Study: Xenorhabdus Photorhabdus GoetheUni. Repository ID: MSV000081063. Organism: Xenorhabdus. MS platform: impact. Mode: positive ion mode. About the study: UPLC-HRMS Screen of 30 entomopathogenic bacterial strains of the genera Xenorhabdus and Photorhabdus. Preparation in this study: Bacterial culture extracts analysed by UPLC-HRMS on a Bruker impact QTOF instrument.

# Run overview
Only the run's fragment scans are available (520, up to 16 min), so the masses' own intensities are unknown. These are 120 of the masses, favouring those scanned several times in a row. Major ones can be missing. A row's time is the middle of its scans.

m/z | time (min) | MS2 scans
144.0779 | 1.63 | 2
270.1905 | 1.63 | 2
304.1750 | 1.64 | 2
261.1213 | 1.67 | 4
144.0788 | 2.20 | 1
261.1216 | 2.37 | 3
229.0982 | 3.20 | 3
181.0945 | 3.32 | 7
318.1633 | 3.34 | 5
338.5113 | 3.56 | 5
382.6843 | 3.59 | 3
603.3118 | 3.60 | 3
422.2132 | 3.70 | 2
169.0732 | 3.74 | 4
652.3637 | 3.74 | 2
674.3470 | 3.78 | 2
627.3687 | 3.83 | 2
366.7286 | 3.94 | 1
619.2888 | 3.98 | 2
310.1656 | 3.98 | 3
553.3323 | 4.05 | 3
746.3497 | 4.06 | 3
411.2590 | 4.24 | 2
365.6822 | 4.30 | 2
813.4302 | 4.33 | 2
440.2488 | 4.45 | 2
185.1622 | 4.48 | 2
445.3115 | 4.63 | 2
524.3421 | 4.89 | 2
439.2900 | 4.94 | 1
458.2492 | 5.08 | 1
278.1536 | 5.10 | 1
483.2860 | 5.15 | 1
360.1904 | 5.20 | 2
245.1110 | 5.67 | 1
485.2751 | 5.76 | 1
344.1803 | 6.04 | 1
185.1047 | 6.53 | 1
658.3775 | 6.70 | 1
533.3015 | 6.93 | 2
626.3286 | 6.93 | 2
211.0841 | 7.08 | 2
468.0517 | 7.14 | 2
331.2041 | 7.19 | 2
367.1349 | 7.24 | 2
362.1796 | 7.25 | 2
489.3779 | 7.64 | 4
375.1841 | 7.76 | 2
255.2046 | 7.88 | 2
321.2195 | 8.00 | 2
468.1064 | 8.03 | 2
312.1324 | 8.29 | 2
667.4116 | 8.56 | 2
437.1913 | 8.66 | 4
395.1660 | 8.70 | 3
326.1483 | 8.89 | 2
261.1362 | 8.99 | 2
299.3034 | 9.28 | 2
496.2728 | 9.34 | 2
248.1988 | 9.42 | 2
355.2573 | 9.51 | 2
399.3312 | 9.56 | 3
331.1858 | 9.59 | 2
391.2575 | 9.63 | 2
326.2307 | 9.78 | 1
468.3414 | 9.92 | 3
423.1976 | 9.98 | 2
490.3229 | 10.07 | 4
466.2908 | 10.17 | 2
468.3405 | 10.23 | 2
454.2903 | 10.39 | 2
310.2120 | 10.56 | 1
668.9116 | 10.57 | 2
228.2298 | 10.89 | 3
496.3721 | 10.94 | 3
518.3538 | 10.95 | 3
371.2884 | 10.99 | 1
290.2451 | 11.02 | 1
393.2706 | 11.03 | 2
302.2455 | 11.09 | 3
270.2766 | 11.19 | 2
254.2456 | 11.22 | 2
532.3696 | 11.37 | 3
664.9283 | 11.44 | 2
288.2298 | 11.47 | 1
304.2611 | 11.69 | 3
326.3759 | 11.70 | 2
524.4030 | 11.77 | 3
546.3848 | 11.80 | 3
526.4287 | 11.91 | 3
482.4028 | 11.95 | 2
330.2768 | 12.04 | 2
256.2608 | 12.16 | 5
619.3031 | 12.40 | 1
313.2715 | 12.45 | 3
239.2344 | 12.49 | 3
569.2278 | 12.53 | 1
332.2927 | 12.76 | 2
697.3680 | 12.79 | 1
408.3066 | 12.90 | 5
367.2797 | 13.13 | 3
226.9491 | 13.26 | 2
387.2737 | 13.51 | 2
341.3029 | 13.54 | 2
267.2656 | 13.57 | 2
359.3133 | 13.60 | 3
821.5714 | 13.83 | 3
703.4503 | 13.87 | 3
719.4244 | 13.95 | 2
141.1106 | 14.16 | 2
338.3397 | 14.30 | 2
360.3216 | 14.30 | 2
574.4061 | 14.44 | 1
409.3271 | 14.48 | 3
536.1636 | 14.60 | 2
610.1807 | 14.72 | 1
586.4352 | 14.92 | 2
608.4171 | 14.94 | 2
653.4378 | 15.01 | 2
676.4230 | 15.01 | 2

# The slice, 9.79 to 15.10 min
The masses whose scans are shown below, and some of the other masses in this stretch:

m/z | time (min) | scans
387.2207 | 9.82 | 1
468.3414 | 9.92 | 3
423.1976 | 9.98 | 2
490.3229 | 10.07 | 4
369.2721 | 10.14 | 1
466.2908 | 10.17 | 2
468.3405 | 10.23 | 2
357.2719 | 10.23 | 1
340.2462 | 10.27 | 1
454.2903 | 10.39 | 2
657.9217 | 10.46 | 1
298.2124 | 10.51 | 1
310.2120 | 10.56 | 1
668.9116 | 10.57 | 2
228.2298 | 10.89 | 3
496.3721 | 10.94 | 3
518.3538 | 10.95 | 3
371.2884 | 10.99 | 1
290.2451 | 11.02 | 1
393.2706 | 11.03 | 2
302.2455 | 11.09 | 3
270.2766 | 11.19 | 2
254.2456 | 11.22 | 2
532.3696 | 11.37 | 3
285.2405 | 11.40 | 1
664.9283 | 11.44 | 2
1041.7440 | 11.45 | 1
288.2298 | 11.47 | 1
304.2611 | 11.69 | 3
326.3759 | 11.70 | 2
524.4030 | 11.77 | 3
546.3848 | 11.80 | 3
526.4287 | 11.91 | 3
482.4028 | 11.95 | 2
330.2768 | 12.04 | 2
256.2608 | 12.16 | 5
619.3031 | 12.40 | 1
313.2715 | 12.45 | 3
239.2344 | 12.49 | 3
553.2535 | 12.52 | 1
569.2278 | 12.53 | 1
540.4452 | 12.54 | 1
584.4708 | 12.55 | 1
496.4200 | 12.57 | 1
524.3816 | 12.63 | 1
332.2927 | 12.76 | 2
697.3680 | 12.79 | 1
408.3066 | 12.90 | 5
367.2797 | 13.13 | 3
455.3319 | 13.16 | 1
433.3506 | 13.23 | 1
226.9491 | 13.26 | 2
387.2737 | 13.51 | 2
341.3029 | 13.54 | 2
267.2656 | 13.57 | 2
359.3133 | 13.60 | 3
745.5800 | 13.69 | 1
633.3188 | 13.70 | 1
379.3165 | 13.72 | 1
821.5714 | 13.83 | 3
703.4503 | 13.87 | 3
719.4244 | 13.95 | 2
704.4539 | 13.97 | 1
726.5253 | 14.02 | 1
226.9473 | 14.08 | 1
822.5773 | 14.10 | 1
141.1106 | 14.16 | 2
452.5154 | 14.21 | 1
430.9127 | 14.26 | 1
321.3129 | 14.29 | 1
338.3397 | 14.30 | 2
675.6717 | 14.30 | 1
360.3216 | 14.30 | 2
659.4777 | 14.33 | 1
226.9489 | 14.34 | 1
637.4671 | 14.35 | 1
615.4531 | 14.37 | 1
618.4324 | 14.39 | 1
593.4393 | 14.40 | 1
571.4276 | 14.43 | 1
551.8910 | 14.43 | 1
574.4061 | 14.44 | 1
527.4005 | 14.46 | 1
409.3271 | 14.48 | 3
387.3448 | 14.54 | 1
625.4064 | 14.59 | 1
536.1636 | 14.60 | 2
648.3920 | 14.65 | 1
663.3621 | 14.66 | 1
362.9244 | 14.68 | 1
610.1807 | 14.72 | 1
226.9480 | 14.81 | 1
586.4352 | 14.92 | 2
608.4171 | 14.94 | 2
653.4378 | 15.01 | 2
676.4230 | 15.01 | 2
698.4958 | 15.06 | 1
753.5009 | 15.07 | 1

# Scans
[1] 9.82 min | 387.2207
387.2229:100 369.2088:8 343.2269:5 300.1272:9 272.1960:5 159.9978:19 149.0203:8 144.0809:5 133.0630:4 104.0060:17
Losses from the precursor: H2O to 369.2088. Formula: undetermined. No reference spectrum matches.

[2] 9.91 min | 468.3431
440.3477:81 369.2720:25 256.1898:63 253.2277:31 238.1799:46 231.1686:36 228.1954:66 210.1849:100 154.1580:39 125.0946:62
Tentative composition C25H46N3O5+. This ion alone may not settle the call.

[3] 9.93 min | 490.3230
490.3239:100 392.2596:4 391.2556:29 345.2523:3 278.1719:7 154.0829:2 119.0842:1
Ion C25H45N3NaO5+, likely [M+Na]+ of C25H45N3O5; structure open. Estimated probability 0.78.
Assigned peaks:
119.0842: C9H11+
154.0829: C6H13NNaO2+
278.1719: C16H24NO3+
490.3239: C25H45N3NaO5+ (precursor)

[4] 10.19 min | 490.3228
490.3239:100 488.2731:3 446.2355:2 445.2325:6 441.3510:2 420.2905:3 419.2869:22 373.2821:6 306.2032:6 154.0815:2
Ion C25H45N3NaO5+, likely [M+Na]+ of C25H45N3O5; structure open. A better scan would help confirm this. Estimated probability 0.71.
Assigned peaks:
306.2032: C18H28NO3+ loss of C7H17N2NaO2
373.2821: C23H37N2O2+
419.2869: C24H39N2O4+
490.3239: C25H45N3NaO5+ (precursor)

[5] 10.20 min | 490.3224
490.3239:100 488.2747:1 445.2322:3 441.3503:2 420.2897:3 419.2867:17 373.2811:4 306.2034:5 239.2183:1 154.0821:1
Ion C25H45N3NaO5+, likely [M+Na]+ of C25H45N3O5; structure open. A better scan would help confirm this. Estimated probability 0.72.
Assigned peaks:
154.0821: C6H13NNaO2+
306.2034: C18H28NO3+ loss of C7H17N2NaO2
490.3239: C25H45N3NaO5+ (precursor)

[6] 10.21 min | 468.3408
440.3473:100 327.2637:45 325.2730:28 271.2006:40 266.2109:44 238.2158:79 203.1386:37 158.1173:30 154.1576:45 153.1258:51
Ion formula C25H46N3O5+; adduct and structure open. Estimated probability 1.00.
Assigned peaks:
153.1258: C10H17O+
154.1576: C10H20N+
203.1386: C12H17N3+•
238.2158: C15H28NO+
271.2006: C14H27N2O3+ loss of C11H19NO2
325.2730: C23H35N+•
327.2637: C23H35O+

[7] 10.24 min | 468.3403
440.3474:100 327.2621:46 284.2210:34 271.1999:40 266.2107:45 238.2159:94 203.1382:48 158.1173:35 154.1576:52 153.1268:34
Tentative composition C25H46N3O5+. This ion alone may not settle the call.

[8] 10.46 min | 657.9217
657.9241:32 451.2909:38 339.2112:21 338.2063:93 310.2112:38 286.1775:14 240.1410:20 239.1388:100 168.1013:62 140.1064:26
Low-mass fragments fit 168.1013 C9H14NO2+, 140.1064 C8H14NO+. Formula: undetermined. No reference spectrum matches.

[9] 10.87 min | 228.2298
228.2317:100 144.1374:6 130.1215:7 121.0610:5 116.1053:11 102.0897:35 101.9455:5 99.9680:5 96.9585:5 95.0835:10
Tentative composition C14H30NO+.

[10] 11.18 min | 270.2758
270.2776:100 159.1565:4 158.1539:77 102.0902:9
Ion formula C17H36NO+; adduct and structure open. A better scan would help confirm this.

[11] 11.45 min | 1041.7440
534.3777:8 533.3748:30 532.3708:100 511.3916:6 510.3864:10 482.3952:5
Tentative composition C56H102N6NaO10+. This ion alone may not settle the call. Some main peaks are unassigned, so the spectrum may be mixed.

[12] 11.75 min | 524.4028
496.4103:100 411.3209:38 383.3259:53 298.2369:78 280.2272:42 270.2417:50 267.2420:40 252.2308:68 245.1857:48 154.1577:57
Ion formula C29H54N3O5+; adduct and structure open.

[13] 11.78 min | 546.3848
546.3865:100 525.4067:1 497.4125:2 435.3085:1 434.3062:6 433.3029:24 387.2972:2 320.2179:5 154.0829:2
Ion C29H53N3NaO5+, likely [M+Na]+ of C29H53N3O5; structure open. Estimated probability 0.70. Class: Carboxylic acids and derivatives.
Assigned peaks:
154.0829: C6H13NNaO2+
546.3865: C29H53N3NaO5+ (precursor)

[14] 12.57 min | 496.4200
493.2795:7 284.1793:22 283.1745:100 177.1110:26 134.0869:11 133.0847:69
Formula: undetermined. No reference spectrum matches.

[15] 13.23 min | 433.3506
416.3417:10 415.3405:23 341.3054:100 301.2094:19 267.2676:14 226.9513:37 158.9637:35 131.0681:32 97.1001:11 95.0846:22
Ion C24H49O6+, likely [M+H]+ of C24H48O6; structure open.

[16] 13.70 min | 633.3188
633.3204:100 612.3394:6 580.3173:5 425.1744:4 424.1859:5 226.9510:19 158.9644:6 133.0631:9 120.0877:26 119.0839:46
Low-mass fragments fit 119.0839 C9H11+. Formula: undetermined. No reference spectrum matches.

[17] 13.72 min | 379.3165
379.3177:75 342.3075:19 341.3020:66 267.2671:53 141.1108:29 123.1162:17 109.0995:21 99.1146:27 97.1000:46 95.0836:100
Low-mass fragments fit 123.1162 C9H15+, 109.0995 C8H13+, 97.1000 C7H13+. Tentative formulas, best first: C24H43O3+, score 0.37. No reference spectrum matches.

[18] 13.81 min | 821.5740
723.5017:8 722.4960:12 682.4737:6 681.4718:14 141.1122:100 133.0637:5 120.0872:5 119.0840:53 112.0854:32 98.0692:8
Low-mass fragments fit 119.0840 C9H11+, 112.0854 C5H10N3+. Formula: undetermined. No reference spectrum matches.

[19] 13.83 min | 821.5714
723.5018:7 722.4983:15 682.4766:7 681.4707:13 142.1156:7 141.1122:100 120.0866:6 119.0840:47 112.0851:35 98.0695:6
Low-mass fragments fit 119.0840 C9H11+, 112.0851 C5H10N3+, 98.0695 C4H8N3+. Formula: undetermined. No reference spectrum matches.

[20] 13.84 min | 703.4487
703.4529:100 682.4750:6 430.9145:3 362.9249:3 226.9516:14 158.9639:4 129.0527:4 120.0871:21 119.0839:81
Tentative composition C42H64NaO7+. This ion alone may not settle the call. Estimated probability 0.70.
Assigned peaks:
119.0839: C9H11+
129.0527: C6H9O3+
703.4529: C42H64NaO7+ (precursor)

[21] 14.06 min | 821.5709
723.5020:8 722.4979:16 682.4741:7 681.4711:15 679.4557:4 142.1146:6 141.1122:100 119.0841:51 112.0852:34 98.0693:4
Low-mass fragments fit 119.0841 C9H11+, 112.0852 C5H10N3+. Formula: undetermined. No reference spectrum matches.

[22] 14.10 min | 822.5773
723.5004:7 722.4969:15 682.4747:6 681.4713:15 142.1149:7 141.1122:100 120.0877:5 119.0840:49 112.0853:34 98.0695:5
Low-mass fragments fit 119.0840 C9H11+, 112.0853 C5H10N3+. Formula: undetermined. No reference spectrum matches.

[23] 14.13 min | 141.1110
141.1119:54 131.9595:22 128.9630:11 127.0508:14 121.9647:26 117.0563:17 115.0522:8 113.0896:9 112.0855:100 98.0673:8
Ion C6H13N4+, likely [M+H]+ of C6H12N4; structure open. Estimated probability 0.83.
Assigned peaks:
112.0855: C5H10N3+ loss of CH3N
141.1119: C6H13N4+ (precursor)
Candidates for C6H12N4 [M+H]+, with the chance of each:
Methenamine, C1N2CN3CN1CN(C2)C3, p=0.30
1,3,5,7-tetrazatricyclo[5.1.1.13,5]decane, C1N2CN1CN1CN(C1)C2, p=0.12
1,3,5-triazatricyclo[3.3.1.03,7]nonan-7-amine, NC12CN3CN(CN1C3)C2, p=0.04
not listed, p=0.54

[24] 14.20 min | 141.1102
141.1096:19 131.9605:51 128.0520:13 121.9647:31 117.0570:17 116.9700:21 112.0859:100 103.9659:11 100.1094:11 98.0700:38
Ion C6H13N4+, likely [M+H]+ of C6H12N4; structure open.

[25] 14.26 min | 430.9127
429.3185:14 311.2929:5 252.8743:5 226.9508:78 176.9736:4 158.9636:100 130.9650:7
Reads as salt cluster ion. Estimated probability 0.80.

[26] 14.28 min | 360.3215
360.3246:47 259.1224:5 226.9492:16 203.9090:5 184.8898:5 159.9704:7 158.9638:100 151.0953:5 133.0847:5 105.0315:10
Ion formula C22H43NNaO+; adduct and structure open. This ion alone may not settle the call. Some main peaks are unassigned, so the spectrum may be mixed.

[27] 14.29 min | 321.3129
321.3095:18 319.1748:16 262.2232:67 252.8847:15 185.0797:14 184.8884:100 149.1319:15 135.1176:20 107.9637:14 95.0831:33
Tentative composition C22H41O+. Some main peaks are unassigned, so the spectrum may be mixed.

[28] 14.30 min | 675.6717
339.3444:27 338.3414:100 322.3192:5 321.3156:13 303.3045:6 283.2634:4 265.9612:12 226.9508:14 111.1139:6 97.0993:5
Tentative composition C44H87N2O2+. This ion alone may not settle the call.

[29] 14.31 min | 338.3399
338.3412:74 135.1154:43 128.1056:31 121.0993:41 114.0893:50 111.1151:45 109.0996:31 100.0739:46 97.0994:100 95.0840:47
C22H43NO, [M+H]+: FA 22:1 amide or an isomer (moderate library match). Double-bond position and branching are not determined.
Assigned peaks:
95.0840: C7H11+
97.0994: C7H13+
100.0739: C5H10NO+
109.0996: C8H13+
111.1151: C8H15+
114.0893: C6H12NO+
121.0993: C9H13+
128.1056: C7H14NO+
135.1154: C10H15+
338.3412: C22H44NO+ (precursor)

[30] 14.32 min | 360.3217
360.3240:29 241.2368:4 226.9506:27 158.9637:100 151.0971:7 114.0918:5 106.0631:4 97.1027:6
Comes out with scan 29, and the two masses fit one molecule, C22H43NO, as [M+H]+ there and [M+Na]+ here. So this ion is probably C22H43NNaO+.

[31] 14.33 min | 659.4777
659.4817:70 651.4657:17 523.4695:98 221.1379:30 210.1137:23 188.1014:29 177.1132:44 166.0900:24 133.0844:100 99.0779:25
Formula: undetermined. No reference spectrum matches.

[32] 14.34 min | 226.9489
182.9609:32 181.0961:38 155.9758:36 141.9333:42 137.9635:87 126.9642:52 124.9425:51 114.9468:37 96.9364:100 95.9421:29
Formula: undetermined. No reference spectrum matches.

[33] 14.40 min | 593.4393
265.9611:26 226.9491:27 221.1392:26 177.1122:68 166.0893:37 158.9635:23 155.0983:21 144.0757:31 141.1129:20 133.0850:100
Low-mass fragments fit 133.0850 C6H13O3+. Often a marker: 133.0850 (polyethylene glycol unit); isomers are possible. Formula: undetermined. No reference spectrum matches.

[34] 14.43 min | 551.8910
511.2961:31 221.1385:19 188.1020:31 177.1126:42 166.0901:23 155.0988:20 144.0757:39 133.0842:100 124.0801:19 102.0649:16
Low-mass fragments fit 102.0649 C3H8N3O+. Formula: undetermined. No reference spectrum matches.

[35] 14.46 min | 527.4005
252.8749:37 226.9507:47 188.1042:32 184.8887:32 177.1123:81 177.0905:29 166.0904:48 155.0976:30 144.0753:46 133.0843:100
Formula: undetermined. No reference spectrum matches.

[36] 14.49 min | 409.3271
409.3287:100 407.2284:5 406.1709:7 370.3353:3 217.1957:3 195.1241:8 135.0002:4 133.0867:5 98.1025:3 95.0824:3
Formula: undetermined. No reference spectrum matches.

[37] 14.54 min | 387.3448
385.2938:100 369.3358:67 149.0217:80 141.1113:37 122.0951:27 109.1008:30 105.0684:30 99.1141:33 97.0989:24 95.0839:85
Tentative composition C23H47O4+. Some main peaks are unassigned, so the spectrum may be mixed.

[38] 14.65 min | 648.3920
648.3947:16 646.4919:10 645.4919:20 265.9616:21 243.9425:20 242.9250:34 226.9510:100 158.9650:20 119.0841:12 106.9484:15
Low-mass fragments fit 119.0841 C9H11+. Formula: undetermined. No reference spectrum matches.

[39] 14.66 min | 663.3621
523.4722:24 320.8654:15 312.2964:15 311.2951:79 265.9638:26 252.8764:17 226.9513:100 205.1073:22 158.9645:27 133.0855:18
Low-mass fragments fit 133.0855 C6H13O3+. Often a marker: 133.0855 (polyethylene glycol unit); isomers are possible. Formula: undetermined. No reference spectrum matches.

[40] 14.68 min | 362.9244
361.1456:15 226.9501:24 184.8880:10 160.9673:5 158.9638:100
Reads as salt cluster ion. Estimated probability 0.80.

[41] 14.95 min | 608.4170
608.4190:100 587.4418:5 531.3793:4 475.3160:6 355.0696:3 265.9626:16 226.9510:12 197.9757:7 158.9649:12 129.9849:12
Tentative composition C36H60NNaO3P+. This ion alone may not settle the call.

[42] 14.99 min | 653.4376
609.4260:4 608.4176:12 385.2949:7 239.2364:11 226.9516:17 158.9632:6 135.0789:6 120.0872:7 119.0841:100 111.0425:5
Tentative composition C40H61O7+. This ion alone may not settle the call. Estimated probability 0.64.
Assigned peaks:
111.0425: C6H7O2+
119.0841: C9H11+
135.0789: C9H11O+

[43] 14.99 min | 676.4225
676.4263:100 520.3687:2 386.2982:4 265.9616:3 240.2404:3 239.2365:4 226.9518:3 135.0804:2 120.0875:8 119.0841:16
Low-mass fragments fit 119.0841 C9H11+. Formula: undetermined. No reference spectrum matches.

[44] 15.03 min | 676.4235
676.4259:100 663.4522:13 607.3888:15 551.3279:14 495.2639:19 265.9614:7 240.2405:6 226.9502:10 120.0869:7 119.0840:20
Low-mass fragments fit 119.0840 C9H11+. Formula: undetermined. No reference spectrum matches.

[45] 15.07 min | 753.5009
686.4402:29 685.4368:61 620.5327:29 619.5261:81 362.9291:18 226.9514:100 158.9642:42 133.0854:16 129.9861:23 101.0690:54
Losses from the precursor: C5H8 to 685.4368. Low-mass fragments fit 133.0854 C6H13O3+, 101.0690 C4H9N2O+. Often a marker: 133.0854 (polyethylene glycol unit); isomers are possible. Formula: undetermined. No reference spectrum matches.

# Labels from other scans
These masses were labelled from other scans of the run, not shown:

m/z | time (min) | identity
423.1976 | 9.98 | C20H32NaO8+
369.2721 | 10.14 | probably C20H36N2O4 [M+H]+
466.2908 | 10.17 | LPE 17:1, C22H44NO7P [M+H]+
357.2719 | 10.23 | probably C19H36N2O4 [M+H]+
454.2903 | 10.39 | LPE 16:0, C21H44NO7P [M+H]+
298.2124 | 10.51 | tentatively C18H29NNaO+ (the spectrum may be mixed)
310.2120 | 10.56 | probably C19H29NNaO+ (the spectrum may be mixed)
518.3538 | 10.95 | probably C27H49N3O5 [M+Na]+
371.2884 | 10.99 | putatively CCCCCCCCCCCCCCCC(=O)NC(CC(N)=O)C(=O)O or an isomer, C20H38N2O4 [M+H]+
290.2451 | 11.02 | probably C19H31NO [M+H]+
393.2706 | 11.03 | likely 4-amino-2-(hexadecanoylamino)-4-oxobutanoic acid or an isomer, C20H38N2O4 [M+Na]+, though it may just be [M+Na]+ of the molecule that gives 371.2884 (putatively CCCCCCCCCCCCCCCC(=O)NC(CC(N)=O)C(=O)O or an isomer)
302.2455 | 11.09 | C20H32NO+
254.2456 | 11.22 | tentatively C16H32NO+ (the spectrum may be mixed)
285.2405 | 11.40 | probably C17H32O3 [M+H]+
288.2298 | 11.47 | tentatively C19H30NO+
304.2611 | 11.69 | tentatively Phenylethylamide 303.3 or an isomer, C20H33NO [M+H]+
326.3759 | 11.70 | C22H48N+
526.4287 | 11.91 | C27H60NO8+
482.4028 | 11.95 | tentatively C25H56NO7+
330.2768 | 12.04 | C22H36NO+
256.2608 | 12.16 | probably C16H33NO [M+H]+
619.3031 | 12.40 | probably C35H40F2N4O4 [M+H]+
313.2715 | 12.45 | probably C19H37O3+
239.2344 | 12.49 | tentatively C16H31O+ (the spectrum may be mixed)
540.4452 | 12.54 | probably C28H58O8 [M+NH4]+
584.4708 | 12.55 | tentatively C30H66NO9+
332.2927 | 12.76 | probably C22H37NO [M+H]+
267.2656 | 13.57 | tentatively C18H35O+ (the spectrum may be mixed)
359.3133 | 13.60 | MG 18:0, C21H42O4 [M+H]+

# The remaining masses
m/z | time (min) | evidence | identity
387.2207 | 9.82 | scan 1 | not assigned
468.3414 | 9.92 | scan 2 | tentatively C25H46N3O5+
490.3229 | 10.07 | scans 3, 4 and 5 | probably C25H45N3O5 [M+Na]+
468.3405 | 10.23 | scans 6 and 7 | C25H46N3O5+
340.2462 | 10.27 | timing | probably [M+H-NH3]+ of the molecule that gives 357.2719 (C19H36N2O4)
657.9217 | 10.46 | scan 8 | not assigned
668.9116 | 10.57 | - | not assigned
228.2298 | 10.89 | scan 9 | tentatively C14H30NO+
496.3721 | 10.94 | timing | probably [M+H]+ of the molecule that gives 518.3538 (C27H49N3O5)
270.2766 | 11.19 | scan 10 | probably C17H36NO+
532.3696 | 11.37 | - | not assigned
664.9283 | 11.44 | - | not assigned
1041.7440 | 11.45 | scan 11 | tentatively C56H102N6NaO10+ (the spectrum may be mixed)
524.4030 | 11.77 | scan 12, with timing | probably [M+H]+ of the molecule that gives 546.3848 (C29H53N3O5)
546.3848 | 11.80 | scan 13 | probably C29H53N3O5 [M+Na]+
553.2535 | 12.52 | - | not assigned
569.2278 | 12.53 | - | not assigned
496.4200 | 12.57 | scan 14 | not assigned
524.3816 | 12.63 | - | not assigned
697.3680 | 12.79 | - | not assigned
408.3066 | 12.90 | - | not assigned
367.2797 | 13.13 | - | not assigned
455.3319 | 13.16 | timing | probably [M+Na]+ of the molecule that gives 433.3506 (C24H48O6)
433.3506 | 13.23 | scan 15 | probably C24H48O6 [M+H]+
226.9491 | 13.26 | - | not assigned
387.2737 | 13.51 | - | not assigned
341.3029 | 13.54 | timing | probably [M+H-H2O]+ of the molecule that gives 359.3133 (MG 18:0)
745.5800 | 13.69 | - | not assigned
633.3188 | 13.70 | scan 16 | not assigned
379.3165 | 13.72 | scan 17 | not assigned
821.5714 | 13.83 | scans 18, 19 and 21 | not assigned
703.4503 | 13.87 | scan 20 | tentatively C42H64NaO7+
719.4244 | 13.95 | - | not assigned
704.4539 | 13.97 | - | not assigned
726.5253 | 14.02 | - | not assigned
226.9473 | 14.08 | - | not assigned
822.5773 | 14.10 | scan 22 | not assigned
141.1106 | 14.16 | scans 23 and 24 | probably C6H12N4 [M+H]+
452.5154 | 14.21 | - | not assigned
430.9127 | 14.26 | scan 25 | probably a salt cluster ion
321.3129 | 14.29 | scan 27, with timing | probably [M+H-NH3]+ of the molecule that gives 338.3397 (tentatively FA 22:1 amide or an isomer), usually a lab contaminant
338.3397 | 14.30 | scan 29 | tentatively FA 22:1 amide or an isomer, C22H43NO [M+H]+, usually a lab contaminant
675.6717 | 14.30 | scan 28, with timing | probably [2M+H]+ of the molecule that gives 338.3397 (tentatively FA 22:1 amide or an isomer), usually a lab contaminant
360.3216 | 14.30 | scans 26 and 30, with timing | probably [M+Na]+ of the molecule that gives 338.3397 (tentatively FA 22:1 amide or an isomer), usually a lab contaminant
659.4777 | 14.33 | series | probably a PEG-type polymer or detergent, one of a series with steps of C2H4O
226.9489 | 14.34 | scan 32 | not assigned
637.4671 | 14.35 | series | probably a PEG-type polymer or detergent, one of a series with steps of C2H4O
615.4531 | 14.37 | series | probably a PEG-type polymer or detergent, one of a series with steps of C2H4O
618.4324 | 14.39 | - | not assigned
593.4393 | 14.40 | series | probably a PEG-type polymer or detergent, one of a series with steps of C2H4O
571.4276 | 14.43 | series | probably a PEG-type polymer or detergent, one of a series with steps of C2H4O
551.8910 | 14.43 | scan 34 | not assigned
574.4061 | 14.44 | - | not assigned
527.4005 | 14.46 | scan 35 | not assigned
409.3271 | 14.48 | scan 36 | not assigned
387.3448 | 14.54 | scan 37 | tentatively C23H47O4+ (the spectrum may be mixed)
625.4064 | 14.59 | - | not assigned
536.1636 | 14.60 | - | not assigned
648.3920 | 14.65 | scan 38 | not assigned
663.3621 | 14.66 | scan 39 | not assigned
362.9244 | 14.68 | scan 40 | probably a salt cluster ion
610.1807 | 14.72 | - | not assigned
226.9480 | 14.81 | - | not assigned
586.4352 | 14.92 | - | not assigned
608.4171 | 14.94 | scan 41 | tentatively C36H60NNaO3P+
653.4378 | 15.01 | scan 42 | tentatively C40H61O7+
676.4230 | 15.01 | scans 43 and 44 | not assigned
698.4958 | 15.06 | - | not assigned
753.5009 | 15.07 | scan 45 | not assigned

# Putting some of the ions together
- At 10.23 min, 2 masses probably come from one molecule, C19H36N2O4: 357.2719 [M+H]+ and 340.2462 [M+H-NH3]+.
- At 10.95 min, 2 masses probably come from one molecule, C27H49N3O5: 518.3538 [M+Na]+ and 496.3721 [M+H]+.
- At 11.80 min, 2 masses probably come from one molecule, C29H53N3O5: 546.3848 [M+Na]+ and 524.4030 [M+H]+.
- At 13.23 min, 2 masses probably come from one molecule, C24H48O6: 433.3506 [M+H]+ and 455.3319 [M+Na]+.
- At 13.60 min, 2 masses probably come from one molecule, MG 18:0 (C21H42O4): 359.3133 [M+H]+ and 341.3029 [M+H-H2O]+.
- At 14.30 min, 4 masses probably come from one molecule, tentatively FA 22:1 amide or an isomer (C22H43NO), usually a lab contaminant: 338.3397 [M+H]+, 360.3216 [M+Na]+, 675.6717 [2M+H]+ and 321.3129 [M+H-NH3]+.